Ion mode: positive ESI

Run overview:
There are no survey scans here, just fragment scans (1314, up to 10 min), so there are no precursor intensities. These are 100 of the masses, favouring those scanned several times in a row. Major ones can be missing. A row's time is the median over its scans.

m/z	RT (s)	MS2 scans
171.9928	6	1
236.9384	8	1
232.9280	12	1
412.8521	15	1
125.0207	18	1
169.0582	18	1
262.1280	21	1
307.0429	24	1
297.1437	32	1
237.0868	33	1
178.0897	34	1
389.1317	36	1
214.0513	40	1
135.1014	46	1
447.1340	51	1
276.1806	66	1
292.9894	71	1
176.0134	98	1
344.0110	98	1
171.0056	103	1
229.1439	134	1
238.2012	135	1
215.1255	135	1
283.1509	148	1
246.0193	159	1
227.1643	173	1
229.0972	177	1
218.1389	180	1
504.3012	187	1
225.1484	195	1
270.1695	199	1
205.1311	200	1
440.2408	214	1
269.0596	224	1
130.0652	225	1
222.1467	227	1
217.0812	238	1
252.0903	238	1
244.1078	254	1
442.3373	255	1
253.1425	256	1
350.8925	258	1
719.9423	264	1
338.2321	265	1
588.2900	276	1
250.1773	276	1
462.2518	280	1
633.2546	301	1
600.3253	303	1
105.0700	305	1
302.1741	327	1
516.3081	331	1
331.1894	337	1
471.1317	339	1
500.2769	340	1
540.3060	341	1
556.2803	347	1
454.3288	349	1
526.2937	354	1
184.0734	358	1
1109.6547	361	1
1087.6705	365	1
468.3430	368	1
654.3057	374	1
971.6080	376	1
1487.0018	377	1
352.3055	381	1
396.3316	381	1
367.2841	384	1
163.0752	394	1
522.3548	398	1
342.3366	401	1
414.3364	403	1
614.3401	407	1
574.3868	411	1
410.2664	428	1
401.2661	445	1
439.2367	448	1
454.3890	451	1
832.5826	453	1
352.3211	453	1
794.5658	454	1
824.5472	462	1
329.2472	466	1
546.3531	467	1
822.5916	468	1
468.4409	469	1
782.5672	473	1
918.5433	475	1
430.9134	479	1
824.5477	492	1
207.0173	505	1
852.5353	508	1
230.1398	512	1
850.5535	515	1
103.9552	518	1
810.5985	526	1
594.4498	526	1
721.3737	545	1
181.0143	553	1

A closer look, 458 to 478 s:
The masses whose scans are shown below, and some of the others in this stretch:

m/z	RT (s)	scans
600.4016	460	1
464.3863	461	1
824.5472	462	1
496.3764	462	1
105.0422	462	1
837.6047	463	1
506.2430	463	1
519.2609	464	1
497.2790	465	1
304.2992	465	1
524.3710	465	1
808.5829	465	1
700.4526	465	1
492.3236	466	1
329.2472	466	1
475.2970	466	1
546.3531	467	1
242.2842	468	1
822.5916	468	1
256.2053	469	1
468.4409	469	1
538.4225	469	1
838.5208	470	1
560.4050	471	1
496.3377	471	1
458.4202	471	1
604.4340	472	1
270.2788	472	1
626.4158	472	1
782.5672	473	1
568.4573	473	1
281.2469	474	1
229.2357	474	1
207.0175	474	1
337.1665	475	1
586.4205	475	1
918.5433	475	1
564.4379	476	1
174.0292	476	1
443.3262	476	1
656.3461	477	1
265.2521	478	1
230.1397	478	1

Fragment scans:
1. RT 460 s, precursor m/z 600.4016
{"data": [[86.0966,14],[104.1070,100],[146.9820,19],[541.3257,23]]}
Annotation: Lipid LPC 22:1 (C30H60NO7P, [M+Na]+); chains and positions are not fixed. Confidence 0.92.
Annotated peaks: m/z 86.0966 C5H12N+; m/z 104.1070 C5H14NO+; m/z 146.9820 C2H5NaO4P+; m/z 541.3257 C27H51NaO7P+ loss of C3H9N

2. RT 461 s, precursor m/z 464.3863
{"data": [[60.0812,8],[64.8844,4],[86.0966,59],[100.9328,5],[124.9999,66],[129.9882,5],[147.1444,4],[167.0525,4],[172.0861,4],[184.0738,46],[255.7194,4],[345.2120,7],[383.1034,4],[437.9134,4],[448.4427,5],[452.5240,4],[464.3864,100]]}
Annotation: Ion formula C25H55NO4P+; adduct and structure open. Confidence 1.00.
Annotated peaks: m/z 60.0812 C3H10N+; m/z 86.0966 C5H12N+; m/z 124.9999 C2H6O4P+; m/z 184.0738 C5H15NO4P+; m/z 464.3864 C25H55NO4P+ (precursor)

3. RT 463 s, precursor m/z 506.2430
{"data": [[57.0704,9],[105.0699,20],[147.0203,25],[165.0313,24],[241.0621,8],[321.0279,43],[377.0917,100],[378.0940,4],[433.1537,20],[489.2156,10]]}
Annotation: Likely formula C23H38O7P2 ([M+NH4]+, ion C23H42NO7P2+). This scan alone may not settle the call. Confidence 0.75.
Annotated peaks: m/z 57.0704 C4H9+; m/z 105.0699 C8H9+; m/z 147.0203 C5H8O3P+; m/z 165.0313 C5H10O4P+; m/z 241.0621 C11H14O4P+; m/z 321.0279 C11H15O7P2+; m/z 377.0917 C15H23O7P2+; m/z 433.1537 C19H31O7P2+ loss of C4H11N; m/z 489.2156 C23H39O7P2+ loss of NH3
Possible structures for C23H38O7P2 [M+NH4]+ (probability): CC(C)(C)c1cc(C(C)(C)C)c(OP2OCC3(CO2)COP(=O)(O)OC3)c(C(C)(C)C)c1 (in silico), p=0.13; none of these, p=0.87

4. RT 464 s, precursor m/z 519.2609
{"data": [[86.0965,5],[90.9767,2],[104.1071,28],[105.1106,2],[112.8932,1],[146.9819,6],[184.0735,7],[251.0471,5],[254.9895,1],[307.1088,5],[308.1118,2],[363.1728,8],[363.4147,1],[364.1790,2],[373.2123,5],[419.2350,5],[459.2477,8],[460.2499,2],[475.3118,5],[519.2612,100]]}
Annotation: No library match. No confident formula. Low-mass fragments fit 104.1071 C5H14NO+, 86.0965 C5H12N+. Possible markers: 104.1071 (choline).

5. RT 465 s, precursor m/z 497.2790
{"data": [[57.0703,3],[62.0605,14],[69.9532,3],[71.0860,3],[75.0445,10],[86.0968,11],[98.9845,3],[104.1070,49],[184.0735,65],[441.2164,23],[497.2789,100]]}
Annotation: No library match. No confident formula. Mass differences fit C4H8 to 441.2164. Low-mass fragments fit 104.1070 C5H14NO+, 86.0968 C5H12N+, 75.0445 C3H7O2+, 62.0605 C2H8NO+. Possible markers: 104.1070 (choline).

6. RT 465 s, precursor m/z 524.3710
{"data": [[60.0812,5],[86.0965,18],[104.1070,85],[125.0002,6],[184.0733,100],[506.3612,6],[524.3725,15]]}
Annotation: Level 3: LPC 18:0 | C26H54NO7P | [M+H]+.
Annotated peaks: m/z 60.0812 C3H10N+; m/z 86.0965 C5H12N+; m/z 104.1070 C5H14NO+; m/z 125.0002 C2H6O4P+; m/z 184.0733 C5H15NO4P+; m/z 506.3612 C26H53NO6P+ loss of H2O; m/z 524.3725 C26H55NO7P+ (precursor)

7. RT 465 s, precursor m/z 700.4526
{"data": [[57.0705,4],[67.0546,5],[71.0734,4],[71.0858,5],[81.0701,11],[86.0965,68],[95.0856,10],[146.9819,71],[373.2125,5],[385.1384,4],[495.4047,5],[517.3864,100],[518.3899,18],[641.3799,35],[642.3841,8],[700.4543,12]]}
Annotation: A weak lead: PC 27:1;O, C35H68NO9P, [M+Na]+. Confidence 0.60.
Annotated peaks: m/z 57.0705 C4H9+; m/z 67.0546 C5H7+; m/z 71.0858 C5H11+; m/z 81.0701 C6H9+; m/z 86.0965 C5H12N+; m/z 95.0856 C7H11+; m/z 146.9819 C2H5NaO4P+; m/z 385.1384 C16H27NaO7P+; m/z 495.4047 C30H55O5+; m/z 517.3864 C30H54NaO5+; m/z 641.3799 C32H59NaO9P+ loss of C3H9N; m/z 700.4543 C35H68NNaO9P+ (precursor)

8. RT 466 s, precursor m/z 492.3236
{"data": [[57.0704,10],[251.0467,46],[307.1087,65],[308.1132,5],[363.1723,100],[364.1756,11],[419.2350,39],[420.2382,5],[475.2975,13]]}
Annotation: Tentatively bis(2,4-ditert-butylphenyl) hydrogen phosphate, CC(C)(C)c1ccc(OP(=O)(O)Oc2ccc(C(C)(C)C)cc2C(C)(C)C)c(C(C)(C)C)c1 (C28H43O4P, [M+NH4]+). Confidence 0.64. Likely class: Organic phosphoric acids and derivatives.
Annotated peaks: m/z 57.0704 C4H9+; m/z 251.0467 C12H12O4P+; m/z 307.1087 C16H20O4P+; m/z 363.1723 C20H28O4P+; m/z 419.2350 C24H36O4P+ loss of C4H11N; m/z 475.2975 C28H44O4P+ loss of NH3
Possible structures for C28H43O4P [M+NH4]+ (probability): bis(2,4-ditert-butylphenyl) hydrogen phosphate, CC(C)(C)c1ccc(OP(=O)(O)Oc2ccc(C(C)(C)C)cc2C(C)(C)C)c(C(C)(C)C)c1, p=0.64; bis(2,6-ditert-butylphenyl) hydrogen phosphate, CC(C)(C)c1cccc(C(C)(C)C)c1OP(=O)(O)Oc1c(C(C)(C)C)cccc1C(C)(C)C, p=0.04; bis(3,5-ditert-butylphenyl) hydrogen phosphate, CC(C)(C)c1cc(OP(=O)(O)Oc2cc(C(C)(C)C)cc(C(C)(C)C)c2)cc(C(C)(C)C)c1, p=0.03; none of these, p=0.29

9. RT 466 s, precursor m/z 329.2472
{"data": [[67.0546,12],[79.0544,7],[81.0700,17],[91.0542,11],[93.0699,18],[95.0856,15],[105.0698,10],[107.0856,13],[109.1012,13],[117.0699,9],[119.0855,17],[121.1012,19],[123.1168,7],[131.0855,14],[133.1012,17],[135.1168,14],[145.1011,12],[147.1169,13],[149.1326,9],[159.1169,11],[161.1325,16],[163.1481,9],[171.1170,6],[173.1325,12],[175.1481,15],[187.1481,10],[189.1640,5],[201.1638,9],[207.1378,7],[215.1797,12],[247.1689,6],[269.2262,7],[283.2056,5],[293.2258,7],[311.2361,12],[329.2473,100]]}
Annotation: Ion formula C22H33O2+; adduct and structure open. Confidence 1.00. Likely class: Fatty Acyls.
Annotated peaks: m/z 67.0546 C5H7+; m/z 79.0544 C6H7+; m/z 81.0700 C6H9+; m/z 91.0542 C7H7+; m/z 93.0699 C7H9+; m/z 95.0856 C7H11+; m/z 105.0698 C8H9+; m/z 107.0856 C8H11+; m/z 109.1012 C8H13+; m/z 117.0699 C9H9+; m/z 119.0855 C9H11+; m/z 121.1012 C9H13+; m/z 123.1168 C9H15+; m/z 131.0855 C10H11+; m/z 133.1012 C10H13+; m/z 135.1168 C10H15+; m/z 145.1011 C11H13+; m/z 147.1169 C11H15+; m/z 149.1326 C11H17+; m/z 159.1169 C12H15+; m/z 161.1325 C12H17+; m/z 163.1481 C12H19+; m/z 171.1170 C13H15+; m/z 173.1325 C13H17+; m/z 175.1481 C13H19+; m/z 187.1481 C14H19+; m/z 189.1640 C14H21+; m/z 201.1638 C15H21+; m/z 207.1378 C13H19O2+; m/z 215.1797 C16H23+; m/z 247.1689 C16H23O2+ loss of C6H10; m/z 269.2262 C20H29+ loss of C2H4O2; m/z 283.2056 C20H27O+ loss of C2H6O; m/z 293.2258 C22H29+ loss of 2 H2O; m/z 311.2361 C22H31O+ loss of H2O; m/z 329.2473 C22H33O2+ (precursor)

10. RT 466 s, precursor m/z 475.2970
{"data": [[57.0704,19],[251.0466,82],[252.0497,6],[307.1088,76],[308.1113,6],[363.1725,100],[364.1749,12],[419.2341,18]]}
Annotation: Appears at about the same time as scan 8, and the two masses fit one molecule, C28H43O4P, as [M+NH4]+ there and [M+H]+ here. So this ion is probably C28H44O4P+.
Annotated peaks: m/z 57.0704 C4H9+; m/z 251.0466 C12H12O4P+; m/z 307.1088 C16H20O4P+; m/z 363.1725 C20H28O4P+; m/z 419.2341 C24H36O4P+ loss of C4H8

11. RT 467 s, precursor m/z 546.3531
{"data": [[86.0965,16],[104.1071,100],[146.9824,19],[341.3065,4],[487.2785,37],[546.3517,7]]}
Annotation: Appears at about the same time as scan 6, and together they fit one molecule, C26H54NO7P, as [M+H]+ there and [M+Na]+ here. The ion is then C26H54NNaO7P+.
Annotated peaks: m/z 86.0965 C5H12N+; m/z 104.1071 C5H14NO+; m/z 146.9824 C2H5NaO4P+; m/z 487.2785 C23H45NaO7P+ loss of C3H9N; m/z 546.3517 C26H54NNaO7P+ (precursor)

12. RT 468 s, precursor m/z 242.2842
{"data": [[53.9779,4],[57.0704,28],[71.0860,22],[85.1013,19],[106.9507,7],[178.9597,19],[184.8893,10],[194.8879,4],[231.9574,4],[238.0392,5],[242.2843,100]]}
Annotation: Ion formula C16H36N+; adduct and structure open. Confidence 0.98. Likely class: Organonitrogen compounds. This scan alone may not settle the call.
Annotated peaks: m/z 57.0704 C4H9+; m/z 71.0860 C5H11+; m/z 85.1013 C6H13+; m/z 242.2843 C16H36N+ (precursor)

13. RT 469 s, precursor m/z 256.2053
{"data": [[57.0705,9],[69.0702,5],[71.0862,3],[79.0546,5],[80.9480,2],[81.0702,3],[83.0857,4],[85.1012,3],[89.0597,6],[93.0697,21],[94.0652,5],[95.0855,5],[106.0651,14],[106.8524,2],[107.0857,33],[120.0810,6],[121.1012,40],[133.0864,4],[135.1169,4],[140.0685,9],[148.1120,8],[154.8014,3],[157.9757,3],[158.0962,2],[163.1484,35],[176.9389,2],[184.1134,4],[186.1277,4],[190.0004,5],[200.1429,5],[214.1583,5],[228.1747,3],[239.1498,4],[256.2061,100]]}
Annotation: Likely formula C18H25N ([M+H]+, ion C18H26N+). Confidence 0.70.
Annotated peaks: m/z 57.0705 C4H9+; m/z 69.0702 C5H9+; m/z 71.0862 C5H11+; m/z 79.0546 C6H7+; m/z 81.0702 C6H9+; m/z 83.0857 C6H11+; m/z 85.1012 C6H13+; m/z 93.0697 C7H9+; m/z 94.0652 C6H8N+; m/z 95.0855 C7H11+; m/z 106.0651 C7H8N+; m/z 107.0857 C8H11+; m/z 120.0810 C8H10N+; m/z 121.1012 C9H13+; m/z 135.1169 C10H15+; m/z 148.1120 C10H14N+; m/z 158.0962 C11H12N+ loss of C7H14; m/z 163.1484 C12H19+ loss of C6H7N; m/z 186.1277 C13H16N+ loss of C5H10; m/z 200.1429 C14H18N+ loss of C4H8; m/z 214.1583 C15H20N+ loss of C3H6; m/z 228.1747 C16H22N+ loss of C2H4; m/z 256.2061 C18H26N+ (precursor)
Possible structures for C18H25N [M+H]+ (probability): 3,5-diethyl-1-phenyl-2-propyl-2H-pyridine, CCCC1C(CC)=CC(CC)=CN1c1ccccc1, p=0.29; none of these, p=0.71

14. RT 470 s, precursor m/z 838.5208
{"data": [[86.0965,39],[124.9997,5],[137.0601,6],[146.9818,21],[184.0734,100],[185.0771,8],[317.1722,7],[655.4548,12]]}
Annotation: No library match. No confident formula. Low-mass fragments fit 137.0601 C8H9O2+, 86.0965 C5H12N+.

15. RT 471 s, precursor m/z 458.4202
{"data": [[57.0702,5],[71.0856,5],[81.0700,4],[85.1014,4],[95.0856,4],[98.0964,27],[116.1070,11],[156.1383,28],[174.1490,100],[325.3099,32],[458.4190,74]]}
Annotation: Ion formula C27H56NO4+; adduct and structure open. Confidence 0.99. Likely class: Fatty Acyls.
Annotated peaks: m/z 57.0702 C4H9+; m/z 71.0856 C5H11+; m/z 81.0700 C6H9+; m/z 85.1014 C6H13+; m/z 95.0856 C7H11+; m/z 98.0964 C6H12N+; m/z 116.1070 C6H14NO+; m/z 156.1383 C9H18NO+; m/z 174.1490 C9H20NO2+; m/z 325.3099 C21H41O2+; m/z 458.4190 C27H56NO4+ (precursor)

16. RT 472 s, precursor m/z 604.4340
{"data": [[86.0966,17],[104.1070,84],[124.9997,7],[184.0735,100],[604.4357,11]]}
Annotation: lysophosphatidylcholine; LPC 24:2; C32H62NO7P; [M+H]+.
Annotated peaks: m/z 86.0966 C5H12N+; m/z 104.1070 C5H14NO+; m/z 124.9997 C2H6O4P+; m/z 184.0735 C5H15NO4P+; m/z 604.4357 C32H63NO7P+ (precursor)

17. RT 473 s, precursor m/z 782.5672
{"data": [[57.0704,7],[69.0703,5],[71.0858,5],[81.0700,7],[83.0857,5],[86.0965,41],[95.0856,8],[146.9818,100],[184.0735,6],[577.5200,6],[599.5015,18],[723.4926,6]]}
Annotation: Lipid PC 34:1 (C42H82NO8P, [M+Na]+); chains and positions are not fixed. Confidence 0.93.
Annotated peaks: m/z 57.0704 C4H9+; m/z 69.0703 C5H9+; m/z 71.0858 C5H11+; m/z 81.0700 C6H9+; m/z 83.0857 C6H11+; m/z 86.0965 C5H12N+; m/z 95.0856 C7H11+; m/z 146.9818 C2H5NaO4P+; m/z 577.5200 C37H69O4+; m/z 723.4926 C39H73NaO8P+ loss of C3H9N

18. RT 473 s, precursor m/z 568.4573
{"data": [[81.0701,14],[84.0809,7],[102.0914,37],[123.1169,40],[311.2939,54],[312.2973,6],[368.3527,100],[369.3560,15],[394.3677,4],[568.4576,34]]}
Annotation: Likely formula C33H61NO6 ([M+H]+, ion C33H62NO6+). Confidence 0.97.
Annotated peaks: m/z 81.0701 C6H9+; m/z 84.0809 C5H10N+; m/z 102.0914 C5H12NO+; m/z 123.1169 C9H15+; m/z 311.2939 C20H39O2+; m/z 368.3527 C23H46NO2+; m/z 394.3677 C25H48NO2+; m/z 568.4576 C33H62NO6+ (precursor)
Possible structures for C33H61NO6 [M+H]+ (probability): CCCCCCCCCCCCCCCCCC(=O)OCCN1C(C)(C)CC(OC(=O)CCC(=O)O)CC1(C)C (in silico), p=0.22; none of these, p=0.78

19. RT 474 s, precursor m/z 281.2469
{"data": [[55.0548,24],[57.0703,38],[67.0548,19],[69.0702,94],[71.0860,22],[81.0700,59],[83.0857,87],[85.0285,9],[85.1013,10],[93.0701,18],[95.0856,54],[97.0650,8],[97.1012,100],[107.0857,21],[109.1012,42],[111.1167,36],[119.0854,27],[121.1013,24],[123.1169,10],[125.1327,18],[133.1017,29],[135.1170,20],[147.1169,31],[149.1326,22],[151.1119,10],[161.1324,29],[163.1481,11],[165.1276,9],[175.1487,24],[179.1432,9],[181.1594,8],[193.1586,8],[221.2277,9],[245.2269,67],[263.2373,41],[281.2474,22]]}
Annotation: Ion formula C18H33O2+; adduct and structure open. Confidence 1.00. Likely class: Fatty Acyls.
Annotated peaks: m/z 55.0548 C4H7+; m/z 57.0703 C4H9+; m/z 67.0548 C5H7+; m/z 69.0702 C5H9+; m/z 71.0860 C5H11+; m/z 81.0700 C6H9+; m/z 83.0857 C6H11+; m/z 85.0285 C4H5O2+; m/z 85.1013 C6H13+; m/z 93.0701 C7H9+; m/z 95.0856 C7H11+; m/z 97.0650 C6H9O+; m/z 97.1012 C7H13+; m/z 107.0857 C8H11+; m/z 109.1012 C8H13+; m/z 111.1167 C8H15+; m/z 119.0854 C9H11+; m/z 121.1013 C9H13+; m/z 123.1169 C9H15+; m/z 125.1327 C9H17+; m/z 133.1017 C10H13+; m/z 135.1170 C10H15+; m/z 147.1169 C11H15+; m/z 149.1326 C11H17+; m/z 151.1119 C10H15O+; m/z 163.1481 C12H19+; m/z 165.1276 C11H17O+; m/z 179.1432 C12H19O+; m/z 181.1594 C12H21O+; m/z 193.1586 C13H21O+ loss of C5H12O; m/z 245.2269 C18H29+ loss of 2 H2O; m/z 263.2373 C18H31O+ loss of H2O; m/z 281.2474 C18H33O2+ (precursor)

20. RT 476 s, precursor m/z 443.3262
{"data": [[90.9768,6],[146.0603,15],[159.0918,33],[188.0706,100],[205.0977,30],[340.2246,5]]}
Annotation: C16:0 N-Acyl Tryptophan, C27H42N2O3, [M+H]+, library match (level 2). SMILES CCCCCCCCCCCCCCCC(=O)NC(Cc1c[nH]c2ccccc12)C(=O)O Chain, branch and double-bond positions are not determined. (Organic acids and derivatives / Carboxylic acids and derivatives).
Annotated peaks: m/z 146.0603 C9H8NO+; m/z 159.0918 C10H11N2+; m/z 188.0706 C11H10NO2+; m/z 205.0977 C11H13N2O2+

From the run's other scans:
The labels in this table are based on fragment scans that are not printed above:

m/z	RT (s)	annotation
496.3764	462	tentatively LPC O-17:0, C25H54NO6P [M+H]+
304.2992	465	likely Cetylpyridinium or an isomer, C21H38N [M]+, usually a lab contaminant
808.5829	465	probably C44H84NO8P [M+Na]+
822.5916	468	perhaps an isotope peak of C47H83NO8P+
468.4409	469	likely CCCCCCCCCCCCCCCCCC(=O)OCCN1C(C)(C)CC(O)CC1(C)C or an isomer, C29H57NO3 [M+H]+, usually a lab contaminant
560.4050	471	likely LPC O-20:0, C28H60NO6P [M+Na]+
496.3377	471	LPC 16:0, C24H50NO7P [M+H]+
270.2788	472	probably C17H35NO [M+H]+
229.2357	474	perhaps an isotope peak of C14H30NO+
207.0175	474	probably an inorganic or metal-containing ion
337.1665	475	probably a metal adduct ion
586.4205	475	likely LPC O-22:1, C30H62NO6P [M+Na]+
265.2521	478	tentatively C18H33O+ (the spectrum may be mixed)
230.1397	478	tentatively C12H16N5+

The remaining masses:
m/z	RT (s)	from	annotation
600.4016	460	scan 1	LPC 22:1, C30H60NO7P [M+Na]+
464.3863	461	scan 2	C25H55NO4P+
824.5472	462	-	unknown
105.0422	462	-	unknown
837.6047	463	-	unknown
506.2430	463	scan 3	probably C23H38O7P2 [M+NH4]+
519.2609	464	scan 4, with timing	probably [M+2Na-H]+ of the molecule that gives 492.3236 (C28H43O4P), usually a lab contaminant
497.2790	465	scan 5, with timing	probably [M+Na]+ of the molecule that gives 492.3236 (C28H43O4P), usually a lab contaminant
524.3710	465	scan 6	LPC 18:0, C26H54NO7P [M+H]+
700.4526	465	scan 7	tentatively PC 27:1;O, C35H68NO9P [M+Na]+
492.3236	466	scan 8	tentatively bis(2,4-ditert-butylphenyl) hydrogen phosphate, C28H43O4P [M+NH4]+, usually a lab contaminant
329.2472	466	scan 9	C22H33O2+
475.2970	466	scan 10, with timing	probably [M+H]+ of the molecule that gives 492.3236 (C28H43O4P), usually a lab contaminant
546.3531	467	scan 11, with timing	probably [M+Na]+ of the molecule that gives 524.3710 (LPC 18:0)
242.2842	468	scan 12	probably C16H36N+
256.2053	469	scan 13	probably C18H25N [M+H]+
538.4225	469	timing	probably [M+H]+ of the molecule that gives 560.4050 (likely LPC O-20:0)
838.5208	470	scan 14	unknown
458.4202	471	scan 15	C27H56NO4+
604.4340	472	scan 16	LPC 24:2, C32H62NO7P [M+H]+
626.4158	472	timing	probably [M+Na]+ of the molecule that gives 604.4340 (LPC 24:2)
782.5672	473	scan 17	PC 34:1, C42H82NO8P [M+Na]+
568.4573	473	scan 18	probably C33H61NO6 [M+H]+
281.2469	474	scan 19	C18H33O2+
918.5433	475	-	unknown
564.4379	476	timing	probably [M+H]+ of the molecule that gives 586.4205 (likely LPC O-22:1)
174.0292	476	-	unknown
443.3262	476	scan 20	putatively C16:0 N-Acyl Tryptophan or an isomer, C27H42N2O3 [M+H]+
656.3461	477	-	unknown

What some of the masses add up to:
- At 465 s, 2 masses probably come from one molecule, LPC 18:0 (C26H54NO7P): 524.3710 [M+H]+ and 546.3531 [M+Na]+.
- At 466 s, 4 masses probably come from one molecule, tentatively bis(2,4-ditert-butylphenyl) hydrogen phosphate (C28H43O4P), usually a lab contaminant: 492.3236 [M+NH4]+, 475.2970 [M+H]+, 497.2790 [M+Na]+ and 519.2609 [M+2Na-H]+.
- At 471 s, 2 masses probably come from one molecule, likely LPC O-20:0 (C28H60NO6P): 560.4050 [M+Na]+ and 538.4225 [M+H]+.
- At 472 s, 2 masses probably come from one molecule, LPC 24:2 (C32H62NO7P): 604.4340 [M+H]+ and 626.4158 [M+Na]+.
- At 475 s, 2 masses probably come from one molecule, likely LPC O-22:1 (C30H62NO6P): 586.4205 [M+Na]+ and 564.4379 [M+H]+.